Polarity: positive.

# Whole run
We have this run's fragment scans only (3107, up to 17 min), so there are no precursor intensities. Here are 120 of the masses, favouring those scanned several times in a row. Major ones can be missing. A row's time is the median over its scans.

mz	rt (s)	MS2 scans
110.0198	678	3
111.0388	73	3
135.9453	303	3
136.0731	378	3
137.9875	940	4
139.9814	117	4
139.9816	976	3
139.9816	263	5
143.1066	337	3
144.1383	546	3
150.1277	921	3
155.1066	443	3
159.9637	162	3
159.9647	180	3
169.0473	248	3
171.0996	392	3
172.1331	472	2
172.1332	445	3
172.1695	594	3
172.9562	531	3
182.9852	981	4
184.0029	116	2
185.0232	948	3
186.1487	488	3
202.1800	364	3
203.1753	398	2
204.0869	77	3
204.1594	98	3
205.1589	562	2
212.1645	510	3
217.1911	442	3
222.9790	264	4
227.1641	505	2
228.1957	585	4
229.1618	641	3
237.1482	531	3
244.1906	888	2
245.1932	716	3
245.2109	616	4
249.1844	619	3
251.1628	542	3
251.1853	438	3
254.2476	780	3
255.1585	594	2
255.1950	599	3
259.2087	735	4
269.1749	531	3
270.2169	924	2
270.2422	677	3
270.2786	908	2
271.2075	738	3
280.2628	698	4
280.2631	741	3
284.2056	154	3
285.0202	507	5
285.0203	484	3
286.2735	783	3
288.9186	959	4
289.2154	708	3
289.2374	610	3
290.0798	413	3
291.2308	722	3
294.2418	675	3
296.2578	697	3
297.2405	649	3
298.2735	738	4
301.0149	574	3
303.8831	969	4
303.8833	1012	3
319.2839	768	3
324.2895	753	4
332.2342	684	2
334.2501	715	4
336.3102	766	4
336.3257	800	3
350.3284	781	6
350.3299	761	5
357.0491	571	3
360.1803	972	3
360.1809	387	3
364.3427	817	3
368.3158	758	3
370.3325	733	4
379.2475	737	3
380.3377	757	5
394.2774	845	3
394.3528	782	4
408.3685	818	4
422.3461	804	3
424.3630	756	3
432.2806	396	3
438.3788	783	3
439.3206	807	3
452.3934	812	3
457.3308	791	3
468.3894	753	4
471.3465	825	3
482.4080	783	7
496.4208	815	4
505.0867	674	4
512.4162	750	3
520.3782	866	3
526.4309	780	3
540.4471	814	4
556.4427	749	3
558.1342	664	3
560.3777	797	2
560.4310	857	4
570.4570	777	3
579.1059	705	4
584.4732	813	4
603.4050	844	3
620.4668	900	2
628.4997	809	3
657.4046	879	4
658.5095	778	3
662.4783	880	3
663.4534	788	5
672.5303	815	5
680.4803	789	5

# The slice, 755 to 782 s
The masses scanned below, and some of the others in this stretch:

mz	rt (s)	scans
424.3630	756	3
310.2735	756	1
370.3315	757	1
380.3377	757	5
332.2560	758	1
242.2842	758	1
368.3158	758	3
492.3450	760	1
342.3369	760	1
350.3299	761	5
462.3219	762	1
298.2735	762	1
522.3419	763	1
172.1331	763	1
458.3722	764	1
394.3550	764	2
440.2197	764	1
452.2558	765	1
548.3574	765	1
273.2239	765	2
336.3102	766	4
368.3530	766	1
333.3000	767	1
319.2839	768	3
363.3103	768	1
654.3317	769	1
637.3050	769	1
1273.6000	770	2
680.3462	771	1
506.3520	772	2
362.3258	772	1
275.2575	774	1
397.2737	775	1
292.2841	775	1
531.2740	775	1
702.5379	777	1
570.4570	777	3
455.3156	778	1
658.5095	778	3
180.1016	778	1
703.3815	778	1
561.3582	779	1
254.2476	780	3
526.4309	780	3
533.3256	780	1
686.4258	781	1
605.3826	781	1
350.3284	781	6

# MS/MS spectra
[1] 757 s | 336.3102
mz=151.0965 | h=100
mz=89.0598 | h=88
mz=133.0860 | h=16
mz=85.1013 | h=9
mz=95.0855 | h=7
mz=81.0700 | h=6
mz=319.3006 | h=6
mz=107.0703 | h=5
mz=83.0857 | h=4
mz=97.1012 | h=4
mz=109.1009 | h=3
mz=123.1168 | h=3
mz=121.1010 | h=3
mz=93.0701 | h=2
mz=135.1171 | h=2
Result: [M+NH4]+ of C18H38O4; a weak lead is Triethylene Glycol Monododecyl Ether, CCCCCCCCCCCCOCCOCCOCCO or something close to it. Class: Organooxygen compounds.
Peak assignments:
- 81.0700 C6H9+
- 83.0857 C6H11+
- 85.1013 C6H13+
- 95.0855 C7H11+
- 97.1012 C7H13+
- 107.0703 C4H11O3+
- 151.0965 C6H15O4+ (loss of C12H27N)

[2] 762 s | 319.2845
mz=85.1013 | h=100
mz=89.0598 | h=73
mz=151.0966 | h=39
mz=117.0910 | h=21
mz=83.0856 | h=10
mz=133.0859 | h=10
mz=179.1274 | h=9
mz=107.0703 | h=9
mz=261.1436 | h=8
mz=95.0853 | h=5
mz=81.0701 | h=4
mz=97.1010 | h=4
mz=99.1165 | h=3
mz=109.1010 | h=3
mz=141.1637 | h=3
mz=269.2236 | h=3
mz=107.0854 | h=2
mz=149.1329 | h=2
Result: Comes out with scan 1, and together they fit one molecule, C18H38O4, as [M+NH4]+ there and [M+H]+ here. That would make the ion C18H39O4+.
Structure candidates for C18H38O4 [M+H]+, most likely first:
- Triethylene Glycol Monododecyl Ether, CCCCCCCCCCCCOCCOCCOCCO 0.18
- 2-[2-[2-(3-methylundecoxy)ethoxy]ethoxy]ethanol, CCCCCCCCC(C)CCOCCOCCOCCO 0.04
- not listed 0.78
Peak assignments:
- 81.0701 C6H9+
- 83.0856 C6H11+
- 85.1013 C6H13+
- 95.0853 C7H11+
- 107.0703 C4H11O3+
- 117.0910 C6H13O2+
- 151.0966 C6H15O4+ (loss of C12H24)
- 179.1274 C8H19O4+ (loss of C10H20)

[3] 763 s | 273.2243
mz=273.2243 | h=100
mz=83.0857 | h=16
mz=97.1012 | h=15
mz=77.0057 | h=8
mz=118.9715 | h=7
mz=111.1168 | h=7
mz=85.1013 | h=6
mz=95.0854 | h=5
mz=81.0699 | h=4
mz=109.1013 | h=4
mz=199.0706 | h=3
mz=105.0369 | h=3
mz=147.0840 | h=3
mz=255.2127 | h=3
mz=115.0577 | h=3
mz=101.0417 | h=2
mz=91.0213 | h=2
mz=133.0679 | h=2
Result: Ion C16H33OS+, likely [M+H]+ of C16H32OS; structure open.
Peak assignments:
- 77.0057 C2H5OS+ (loss of C14H28)
- 81.0699 C6H9+
- 83.0857 C6H11+ (loss of C10H22OS)
- 85.1013 C6H13+ (loss of C10H20OS)
- 91.0213 C3H7OS+ (loss of C13H26)
- 95.0854 C7H11+
- 97.1012 C7H13+ (loss of C9H20OS)
- 101.0417 C5H9S+ (loss of C11H24O)
- 105.0369 C4H9OS+ (loss of C12H24)
- 109.1013 C8H13+
- 111.1168 C8H15+ (loss of C8H18OS)
- 115.0577 C6H11S+ (loss of C10H22O)
- 133.0679 C6H13OS+ (loss of C10H20)
- 147.0840 C7H15OS+ (loss of C9H18)
- 255.2127 C16H31S+ (loss of H2O)
- 273.2243 C16H33OS+ precursor

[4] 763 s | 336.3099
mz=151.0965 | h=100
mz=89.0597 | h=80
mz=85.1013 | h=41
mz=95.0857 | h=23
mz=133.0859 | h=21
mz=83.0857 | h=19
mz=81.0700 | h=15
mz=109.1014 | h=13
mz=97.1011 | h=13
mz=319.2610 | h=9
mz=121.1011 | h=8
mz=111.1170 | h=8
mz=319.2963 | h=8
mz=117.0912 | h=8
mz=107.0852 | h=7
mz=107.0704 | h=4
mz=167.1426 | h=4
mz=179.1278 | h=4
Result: Likely Triethylene Glycol Monododecyl Ether, CCCCCCCCCCCCOCCOCCOCCO or a close isomer (C18H38O4, [M+NH4]+).
Peak assignments:
- 81.0700 C6H9+
- 83.0857 C6H11+
- 85.1013 C6H13+
- 95.0857 C7H11+
- 97.1011 C7H13+
- 107.0704 C4H11O3+
- 107.0852 C8H11+
- 109.1014 C8H13+
- 111.1170 C8H15+
- 117.0912 C6H13O2+
- 121.1011 C9H13+
- 151.0965 C6H15O4+ (loss of C12H27N)
- 167.1426 C11H19O+
- 179.1278 C8H19O4+ (loss of C10H23N)

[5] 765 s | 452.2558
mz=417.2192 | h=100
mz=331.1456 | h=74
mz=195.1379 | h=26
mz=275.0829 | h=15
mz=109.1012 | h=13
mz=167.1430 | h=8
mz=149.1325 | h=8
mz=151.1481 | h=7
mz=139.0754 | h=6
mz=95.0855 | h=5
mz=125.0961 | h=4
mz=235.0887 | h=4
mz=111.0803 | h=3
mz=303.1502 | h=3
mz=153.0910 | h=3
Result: Mass differences fit H2O + NH3 to 417.2192. Fragments with one fitting formula: 151.1481 C11H19+, 149.1325 C11H17+, 109.1012 C8H13+.

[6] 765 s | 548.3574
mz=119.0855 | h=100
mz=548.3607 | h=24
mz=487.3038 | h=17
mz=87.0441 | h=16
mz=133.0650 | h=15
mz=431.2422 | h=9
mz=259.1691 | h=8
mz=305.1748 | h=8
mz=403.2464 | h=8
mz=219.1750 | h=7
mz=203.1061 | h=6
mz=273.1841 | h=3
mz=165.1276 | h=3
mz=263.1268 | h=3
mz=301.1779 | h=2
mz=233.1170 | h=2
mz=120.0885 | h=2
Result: Tentative composition C31H50NO7+.
Peak assignments:
- 87.0441 C4H7O2+
- 119.0855 C9H11+
- 133.0650 C9H9O+
- 203.1061 C13H15O2+
- 219.1750 C15H23O+
- 259.1691 C17H23O2+
- 305.1748 C18H25O4+
- 403.2464 C24H35O5+ (loss of C7H15NO2)
- 431.2422 C25H35O6+ (loss of C6H15NO)
- 487.3038 C29H43O6+ (loss of C2H7NO)
- 548.3607 C31H50NO7+ precursor

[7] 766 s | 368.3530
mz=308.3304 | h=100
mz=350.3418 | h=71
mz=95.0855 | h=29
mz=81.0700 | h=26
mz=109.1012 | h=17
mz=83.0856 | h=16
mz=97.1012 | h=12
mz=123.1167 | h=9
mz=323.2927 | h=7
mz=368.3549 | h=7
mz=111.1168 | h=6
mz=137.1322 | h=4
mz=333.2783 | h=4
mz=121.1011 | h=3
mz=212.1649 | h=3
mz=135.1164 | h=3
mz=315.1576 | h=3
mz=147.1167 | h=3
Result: Ion C23H46NO2+, likely [M+H]+ of C23H45NO2; structure open.
Peak assignments:
- 81.0700 C6H9+
- 83.0856 C6H11+
- 95.0855 C7H11+
- 97.1012 C7H13+
- 109.1012 C8H13+
- 111.1168 C8H15+
- 123.1167 C9H15+
- 308.3304 C21H42N+ (loss of C2H4O2)
- 323.2927 C21H39O2+ (loss of C2H7N)
- 350.3418 C23H44NO+ (loss of H2O)
- 368.3549 C23H46NO2+ precursor

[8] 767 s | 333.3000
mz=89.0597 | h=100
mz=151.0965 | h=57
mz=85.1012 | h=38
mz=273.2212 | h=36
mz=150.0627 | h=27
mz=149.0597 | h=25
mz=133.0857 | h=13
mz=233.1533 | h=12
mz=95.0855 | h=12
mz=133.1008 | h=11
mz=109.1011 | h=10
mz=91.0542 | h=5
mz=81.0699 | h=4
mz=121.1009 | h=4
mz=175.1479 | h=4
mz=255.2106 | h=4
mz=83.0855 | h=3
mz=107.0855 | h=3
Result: Ion C19H41O4+, likely [M+H]+ of C19H40O4; structure open. Class: Organooxygen compounds.
Structure candidates for C19H40O4 [M+H]+, most likely first:
- 2-[2-(2-tridecoxyethoxy)ethoxy]ethanol, CCCCCCCCCCCCCOCCOCCOCCO 0.51
- not listed 0.49
Peak assignments:
- 85.1012 C6H13+
- 91.0542 C7H7+
- 95.0855 C7H11+
- 109.1011 C8H13+
- 133.1008 C10H13+
- 151.0965 C6H15O4+ (loss of C13H26)

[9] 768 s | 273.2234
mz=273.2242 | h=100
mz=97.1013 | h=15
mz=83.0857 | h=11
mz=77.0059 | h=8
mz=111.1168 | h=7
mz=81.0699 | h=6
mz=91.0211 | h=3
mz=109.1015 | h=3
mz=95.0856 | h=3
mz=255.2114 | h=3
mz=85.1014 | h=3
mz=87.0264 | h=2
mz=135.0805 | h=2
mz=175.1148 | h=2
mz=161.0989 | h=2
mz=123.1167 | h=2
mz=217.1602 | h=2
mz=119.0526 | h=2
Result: Ion C16H33OS+, likely [M+H]+ of C16H32OS; structure open.
Peak assignments:
- 77.0059 C2H5OS+ (loss of C14H28)
- 81.0699 C6H9+
- 83.0857 C6H11+ (loss of C10H22OS)
- 85.1014 C6H13+ (loss of C10H20OS)
- 87.0264 C4H7S+ (loss of C12H26O)
- 91.0211 C3H7OS+ (loss of C13H26)
- 95.0856 C7H11+
- 97.1013 C7H13+ (loss of C9H20OS)
- 109.1015 C8H13+
- 111.1168 C8H15+ (loss of C8H18OS)
- 119.0526 C5H11OS+ (loss of C11H22)
- 123.1167 C9H15+
- 161.0989 C8H17OS+ (loss of C8H16)
- 175.1148 C9H19OS+ (loss of C7H14)
- 273.2242 C16H33OS+ precursor

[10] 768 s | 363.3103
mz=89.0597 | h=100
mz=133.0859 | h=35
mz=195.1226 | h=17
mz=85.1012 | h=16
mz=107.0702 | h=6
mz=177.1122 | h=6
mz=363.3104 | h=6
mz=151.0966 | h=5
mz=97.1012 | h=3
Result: The ion is C20H43O5+. Class: Organooxygen compounds.
Peak assignments:
- 85.1012 C6H13+
- 107.0702 C4H11O3+
- 151.0966 C6H15O4+
- 195.1226 C8H19O5+ (loss of C12H24)
- 363.3104 C20H43O5+ precursor

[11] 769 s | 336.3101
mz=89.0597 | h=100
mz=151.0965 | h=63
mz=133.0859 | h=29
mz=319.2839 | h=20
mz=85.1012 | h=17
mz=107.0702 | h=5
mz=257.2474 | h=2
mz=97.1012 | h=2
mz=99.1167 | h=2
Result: Likely Triethylene Glycol Monododecyl Ether, CCCCCCCCCCCCOCCOCCOCCO or a close isomer (C18H38O4, [M+NH4]+). Class: Organooxygen compounds.
Peak assignments:
- 85.1012 C6H13+
- 107.0702 C4H11O3+
- 151.0965 C6H15O4+ (loss of C12H27N)
- 319.2839 C18H39O4+ (loss of NH3)

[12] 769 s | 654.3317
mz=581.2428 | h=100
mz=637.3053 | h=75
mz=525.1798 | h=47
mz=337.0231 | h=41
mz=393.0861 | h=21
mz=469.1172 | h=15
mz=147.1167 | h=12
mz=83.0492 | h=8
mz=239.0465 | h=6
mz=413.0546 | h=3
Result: [M+NH4]+ of C33H50O8P2; best candidate, uncertain: CC(C)(C)c1ccc(OP2(=O)OCC3(CO2)COP(=O)(Oc2ccc(C(C)(C)C)cc2C(C)(C)C)OC3)c(C(C)(C)C)c1. Class: Organic phosphoric acids and derivatives.
Structure candidates for C33H50O8P2 [M+NH4]+, most likely first:
- CC(C)(C)c1ccc(OP2(=O)OCC3(CO2)COP(=O)(Oc2ccc(C(C)(C)C)cc2C(C)(C)C)OC3)c(C(C)(C)C)c1 0.66
- not listed 0.34
Peak assignments:
- 83.0492 C5H7O+
- 147.1167 C11H15+
- 239.0465 C11H12O4P+
- 337.0231 C11H15O8P2+
- 393.0861 C15H23O8P2+
- 469.1172 C21H27O8P2+ (loss of C12H27N)
- 525.1798 C25H35O8P2+ (loss of C8H19N)
- 581.2428 C29H43O8P2+ (loss of C4H11N)
- 637.3053 C33H51O8P2+ (loss of NH3)

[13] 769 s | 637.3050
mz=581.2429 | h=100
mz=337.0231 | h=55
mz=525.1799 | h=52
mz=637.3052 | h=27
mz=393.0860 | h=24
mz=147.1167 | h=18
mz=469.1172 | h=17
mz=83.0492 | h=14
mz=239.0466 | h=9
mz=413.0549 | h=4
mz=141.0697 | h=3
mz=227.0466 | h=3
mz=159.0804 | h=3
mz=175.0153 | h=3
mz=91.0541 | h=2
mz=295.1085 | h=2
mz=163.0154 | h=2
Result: Elutes with scan 12, and together they fit one molecule, C33H50O8P2, as [M+NH4]+ there and [M+H]+ here. So this ion is probably C33H51O8P2+.
Peak assignments:
- 83.0492 C5H7O+
- 147.1167 C11H15+
- 239.0466 C11H12O4P+
- 337.0231 C11H15O8P2+
- 393.0860 C15H23O8P2+
- 469.1172 C21H27O8P2+ (loss of C12H24)
- 525.1799 C25H35O8P2+ (loss of C8H16)
- 581.2429 C29H43O8P2+ (loss of C4H8)
- 637.3052 C33H51O8P2+ precursor

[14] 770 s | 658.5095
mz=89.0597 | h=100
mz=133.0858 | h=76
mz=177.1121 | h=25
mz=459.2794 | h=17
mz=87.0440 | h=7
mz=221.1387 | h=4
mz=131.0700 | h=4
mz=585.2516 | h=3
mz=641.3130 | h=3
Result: Ion C33H72NO11+, likely [M+NH4]+ of C33H68O11; structure open. Class: Organooxygen compounds.
Structure candidates for C33H68O11 [M+NH4]+, most likely first:
- C13-Alcohol-10-ethoxylate, CCCCCCCCCCCCCOCCOCCOCCOCCOCCOCCOCCOCCOCCOCCO 0.23
- CCCCCCCCCCCC(C)OCCOCCOCCOCCOCCOCCOCCOCCOCCOCCO 0.20
- CC(C)CCCCCCCCCCOCCOCCOCCOCCOCCOCCOCCOCCOCCOCCO 0.05
- not listed 0.52
Peak assignments:
- 87.0440 C4H7O2+
- 89.0597 C4H9O2+
- 133.0858 C6H13O3+
- 177.1121 C8H17O4+
- 459.2794 C20H43O11+ (loss of C13H29N)

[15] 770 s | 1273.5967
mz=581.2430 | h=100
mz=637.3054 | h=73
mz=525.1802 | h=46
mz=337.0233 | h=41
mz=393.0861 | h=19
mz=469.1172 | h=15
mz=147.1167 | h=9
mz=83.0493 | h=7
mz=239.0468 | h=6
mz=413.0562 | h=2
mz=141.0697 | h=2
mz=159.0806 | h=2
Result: Appears at about the same time as scan 12, and the two masses fit one molecule, C33H50O8P2, as [M+NH4]+ there and [2M+H]+ here. Without that clue: Fragments with one fitting formula: 147.1167 C11H15+, 83.0493 C5H7O+.

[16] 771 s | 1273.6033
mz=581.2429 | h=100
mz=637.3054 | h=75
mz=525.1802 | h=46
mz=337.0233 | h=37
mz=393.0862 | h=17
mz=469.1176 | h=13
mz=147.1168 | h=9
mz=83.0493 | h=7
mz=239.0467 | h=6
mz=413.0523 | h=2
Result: Appears at about the same time as scan 12, and together they fit one molecule, C33H50O8P2, as [M+NH4]+ there and [2M+H]+ here. Going by this scan only: Possibly a dimer of the ion at 637.3054. Fragments with one fitting formula: 147.1168 C11H15+, 83.0493 C5H7O+.

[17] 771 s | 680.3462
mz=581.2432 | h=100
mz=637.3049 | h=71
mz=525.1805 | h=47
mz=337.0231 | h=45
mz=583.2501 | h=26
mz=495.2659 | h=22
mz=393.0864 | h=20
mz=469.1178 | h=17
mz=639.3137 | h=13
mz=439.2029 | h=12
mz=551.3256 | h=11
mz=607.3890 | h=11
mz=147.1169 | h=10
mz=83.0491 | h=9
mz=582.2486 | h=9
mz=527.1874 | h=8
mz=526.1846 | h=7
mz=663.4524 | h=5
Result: Fragments with one fitting formula: 147.1169 C11H15+, 83.0491 C5H7O+.

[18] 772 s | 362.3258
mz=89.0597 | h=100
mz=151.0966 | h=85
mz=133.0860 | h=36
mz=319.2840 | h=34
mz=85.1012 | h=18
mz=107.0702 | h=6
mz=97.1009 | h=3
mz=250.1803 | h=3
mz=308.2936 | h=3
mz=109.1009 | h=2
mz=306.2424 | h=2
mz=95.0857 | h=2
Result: The ion is C20H44NO4+. Class: Organooxygen compounds.
Peak assignments:
- 85.1012 C6H13+
- 107.0702 C4H11O3+
- 151.0966 C6H15O4+
- 319.2840 C18H39O4+ (loss of C2H5N)

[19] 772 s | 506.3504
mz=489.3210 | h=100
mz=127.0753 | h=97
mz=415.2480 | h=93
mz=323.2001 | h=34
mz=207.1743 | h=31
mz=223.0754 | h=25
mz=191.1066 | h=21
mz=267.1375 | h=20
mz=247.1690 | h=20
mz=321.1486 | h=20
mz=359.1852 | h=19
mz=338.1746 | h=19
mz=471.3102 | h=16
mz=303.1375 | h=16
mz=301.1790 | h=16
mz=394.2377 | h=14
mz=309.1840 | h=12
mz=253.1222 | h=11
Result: Not annotated.

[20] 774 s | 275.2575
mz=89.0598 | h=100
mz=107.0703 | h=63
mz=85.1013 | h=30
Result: Likely 2-(2-dodecoxyethoxy)ethanol, CCCCCCCCCCCCOCCOCCO or a close isomer (C16H34O3, [M+H]+). Class: Organooxygen compounds.
Peak assignments:
- 85.1013 C6H13+ (loss of C10H22O3)
- 107.0703 C4H11O3+ (loss of C12H24)

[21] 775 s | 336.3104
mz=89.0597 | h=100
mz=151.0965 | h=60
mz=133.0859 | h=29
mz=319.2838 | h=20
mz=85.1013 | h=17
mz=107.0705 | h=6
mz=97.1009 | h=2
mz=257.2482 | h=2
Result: Likely Triethylene Glycol Monododecyl Ether, CCCCCCCCCCCCOCCOCCOCCO or a close isomer (C18H38O4, [M+NH4]+). Class: Organooxygen compounds.
Peak assignments:
- 85.1013 C6H13+
- 107.0705 C4H11O3+
- 151.0965 C6H15O4+ (loss of C12H27N)
- 319.2838 C18H39O4+ (loss of NH3)

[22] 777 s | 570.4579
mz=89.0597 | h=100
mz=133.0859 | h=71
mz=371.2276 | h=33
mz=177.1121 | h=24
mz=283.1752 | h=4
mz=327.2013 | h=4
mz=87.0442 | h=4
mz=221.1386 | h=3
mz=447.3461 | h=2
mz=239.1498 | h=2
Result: Ion C29H64NO9+, likely [M+NH4]+ of C29H60O9; structure open. Class: Organooxygen compounds.
Structure candidates for C29H60O9 [M+NH4]+, most likely first:
- CCCCCCCCCCCC(C)OCCOCCOCCOCCOCCOCCOCCOCCO 0.26
- CCCCCCCCCCCCCOCCOCCOCCOCCOCCOCCOCCOCCO 0.14
- CCCCCCCCCCC(CC)OCCOCCOCCOCCOCCOCCOCCOCCO (in silico) 0.04
- CCCCCCC(CCCCCC)OCCOCCOCCOCCOCCOCCOCCOCCO (in silico) 0.03
- not listed 0.53
Peak assignments:
- 89.0597 C4H9O2+
- 133.0859 C6H13O3+
- 177.1121 C8H17O4+
- 283.1752 C12H27O7+
- 327.2013 C14H31O8+
- 371.2276 C16H35O9+ (loss of C13H29N)

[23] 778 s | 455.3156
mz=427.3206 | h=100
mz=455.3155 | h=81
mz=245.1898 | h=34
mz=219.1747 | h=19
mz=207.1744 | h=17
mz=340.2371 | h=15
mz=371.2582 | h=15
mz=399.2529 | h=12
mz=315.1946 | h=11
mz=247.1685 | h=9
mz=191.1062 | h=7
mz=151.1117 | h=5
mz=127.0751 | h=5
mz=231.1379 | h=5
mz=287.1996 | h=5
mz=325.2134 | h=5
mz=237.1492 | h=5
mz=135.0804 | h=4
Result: Tentative composition C29H43O4+.
Peak assignments:
- 127.0751 C7H11O2+
- 135.0804 C9H11O+
- 151.1117 C10H15O+
- 191.1062 C12H15O2+
- 207.1744 C14H23O+
- 219.1747 C15H23O+
- 231.1379 C15H19O2+
- 237.1492 C14H21O3+
- 245.1898 C17H25O+
- 247.1685 C16H23O2+
- 287.1996 C19H27O2+ (loss of C10H16O2)
- 315.1946 C20H27O3+ (loss of C9H16O)
- 371.2582 C24H35O3+ (loss of C5H8O)
- 399.2529 C25H35O4+ (loss of C4H8)
- 427.3206 C28H43O3+ (loss of CO)
- 455.3155 C29H43O4+ precursor

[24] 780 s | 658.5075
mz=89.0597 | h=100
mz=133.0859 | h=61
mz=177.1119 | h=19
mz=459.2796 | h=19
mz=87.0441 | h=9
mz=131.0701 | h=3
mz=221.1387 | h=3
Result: Ion C33H72NO11+, likely [M+NH4]+ of C33H68O11; structure open. Class: Organooxygen compounds.
Structure candidates for C33H68O11 [M+NH4]+, most likely first:
- C13-Alcohol-10-ethoxylate, CCCCCCCCCCCCCOCCOCCOCCOCCOCCOCCOCCOCCOCCOCCO 0.23
- CCCCCCCCCCCC(C)OCCOCCOCCOCCOCCOCCOCCOCCOCCOCCO 0.20
- CC(C)CCCCCCCCCCOCCOCCOCCOCCOCCOCCOCCOCCOCCOCCO 0.05
- not listed 0.52
Peak assignments:
- 87.0441 C4H7O2+
- 89.0597 C4H9O2+
- 133.0859 C6H13O3+
- 177.1119 C8H17O4+
- 459.2796 C20H43O11+ (loss of C13H29N)

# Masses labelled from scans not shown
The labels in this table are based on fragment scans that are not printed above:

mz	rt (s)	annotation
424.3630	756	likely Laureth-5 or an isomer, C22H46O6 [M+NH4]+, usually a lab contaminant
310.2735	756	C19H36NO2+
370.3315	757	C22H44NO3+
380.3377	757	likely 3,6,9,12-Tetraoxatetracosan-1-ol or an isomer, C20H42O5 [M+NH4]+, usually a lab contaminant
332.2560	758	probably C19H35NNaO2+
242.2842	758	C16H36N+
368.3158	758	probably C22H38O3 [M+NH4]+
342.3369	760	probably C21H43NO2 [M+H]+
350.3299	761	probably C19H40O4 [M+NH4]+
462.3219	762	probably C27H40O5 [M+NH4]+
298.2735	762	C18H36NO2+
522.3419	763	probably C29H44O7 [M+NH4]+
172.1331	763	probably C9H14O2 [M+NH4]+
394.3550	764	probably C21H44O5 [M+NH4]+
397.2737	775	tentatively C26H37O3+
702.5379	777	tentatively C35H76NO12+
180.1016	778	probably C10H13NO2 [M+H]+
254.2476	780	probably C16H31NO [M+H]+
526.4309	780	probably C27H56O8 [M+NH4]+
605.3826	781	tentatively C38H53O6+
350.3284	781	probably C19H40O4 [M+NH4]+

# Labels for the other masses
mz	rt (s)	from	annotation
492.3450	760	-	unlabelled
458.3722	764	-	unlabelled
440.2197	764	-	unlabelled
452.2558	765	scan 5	unlabelled
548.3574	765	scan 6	tentatively C31H50NO7+
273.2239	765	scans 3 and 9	probably C16H32OS [M+H]+
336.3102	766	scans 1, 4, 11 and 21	likely Triethylene Glycol Monododecyl Ether or an isomer, C18H38O4 [M+NH4]+, usually a lab contaminant
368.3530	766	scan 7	probably C23H45NO2 [M+H]+
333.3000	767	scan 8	probably C19H40O4 [M+H]+
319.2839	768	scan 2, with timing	probably [M+H]+ of the molecule that gives 336.3102 (likely Triethylene Glycol Monododecyl Ether or an isomer), usually a lab contaminant
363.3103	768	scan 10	C20H43O5+
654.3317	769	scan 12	tentatively CC(C)(C)c1ccc(OP2(=O)OCC3(CO2)COP(=O)(Oc2ccc(C(C)(C)C)cc2C(C)(C)C)OC3)c(C(C)(C)C)c1, C33H50O8P2 [M+NH4]+, usually a lab contaminant
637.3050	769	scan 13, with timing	probably [M+H]+ of the molecule that gives 654.3317 (C33H50O8P2), usually a lab contaminant
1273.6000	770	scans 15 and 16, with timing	probably [2M+H]+ of the molecule that gives 654.3317 (C33H50O8P2), usually a lab contaminant
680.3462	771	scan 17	unlabelled
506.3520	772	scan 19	unlabelled
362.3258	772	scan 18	C20H44NO4+
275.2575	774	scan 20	likely 2-(2-dodecoxyethoxy)ethanol or an isomer, C16H34O3 [M+H]+, usually a lab contaminant
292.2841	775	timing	probably [M+NH4]+ of the molecule that gives 275.2575 (likely 2-(2-dodecoxyethoxy)ethanol or an isomer), usually a lab contaminant
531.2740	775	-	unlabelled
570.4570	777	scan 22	probably C29H60O9 [M+NH4]+
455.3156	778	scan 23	tentatively C29H43O4+
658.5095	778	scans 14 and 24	probably C33H68O11 [M+NH4]+
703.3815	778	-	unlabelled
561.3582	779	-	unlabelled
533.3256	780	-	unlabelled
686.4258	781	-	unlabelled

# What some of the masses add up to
- At 766 s, 2 masses probably come from one molecule, likely Triethylene Glycol Monododecyl Ether or an isomer (C18H38O4), usually a lab contaminant: 336.3102 [M+NH4]+ and 319.2839 [M+H]+.
- At 769 s, 3 masses probably come from one molecule, tentatively CC(C)(C)c1ccc(OP2(=O)OCC3(CO2)COP(=O)(Oc2ccc(C(C)(C)C)cc2C(C)(C)C)OC3)c(C(C)(C)C)c1 (C33H50O8P2), usually a lab contaminant: 654.3317 [M+NH4]+, 637.3050 [M+H]+ and 1273.6000 [2M+H]+.
- At 774 s, 2 masses probably come from one molecule, likely 2-(2-dodecoxyethoxy)ethanol or an isomer (C16H34O3), usually a lab contaminant: 275.2575 [M+H]+ and 292.2841 [M+NH4]+.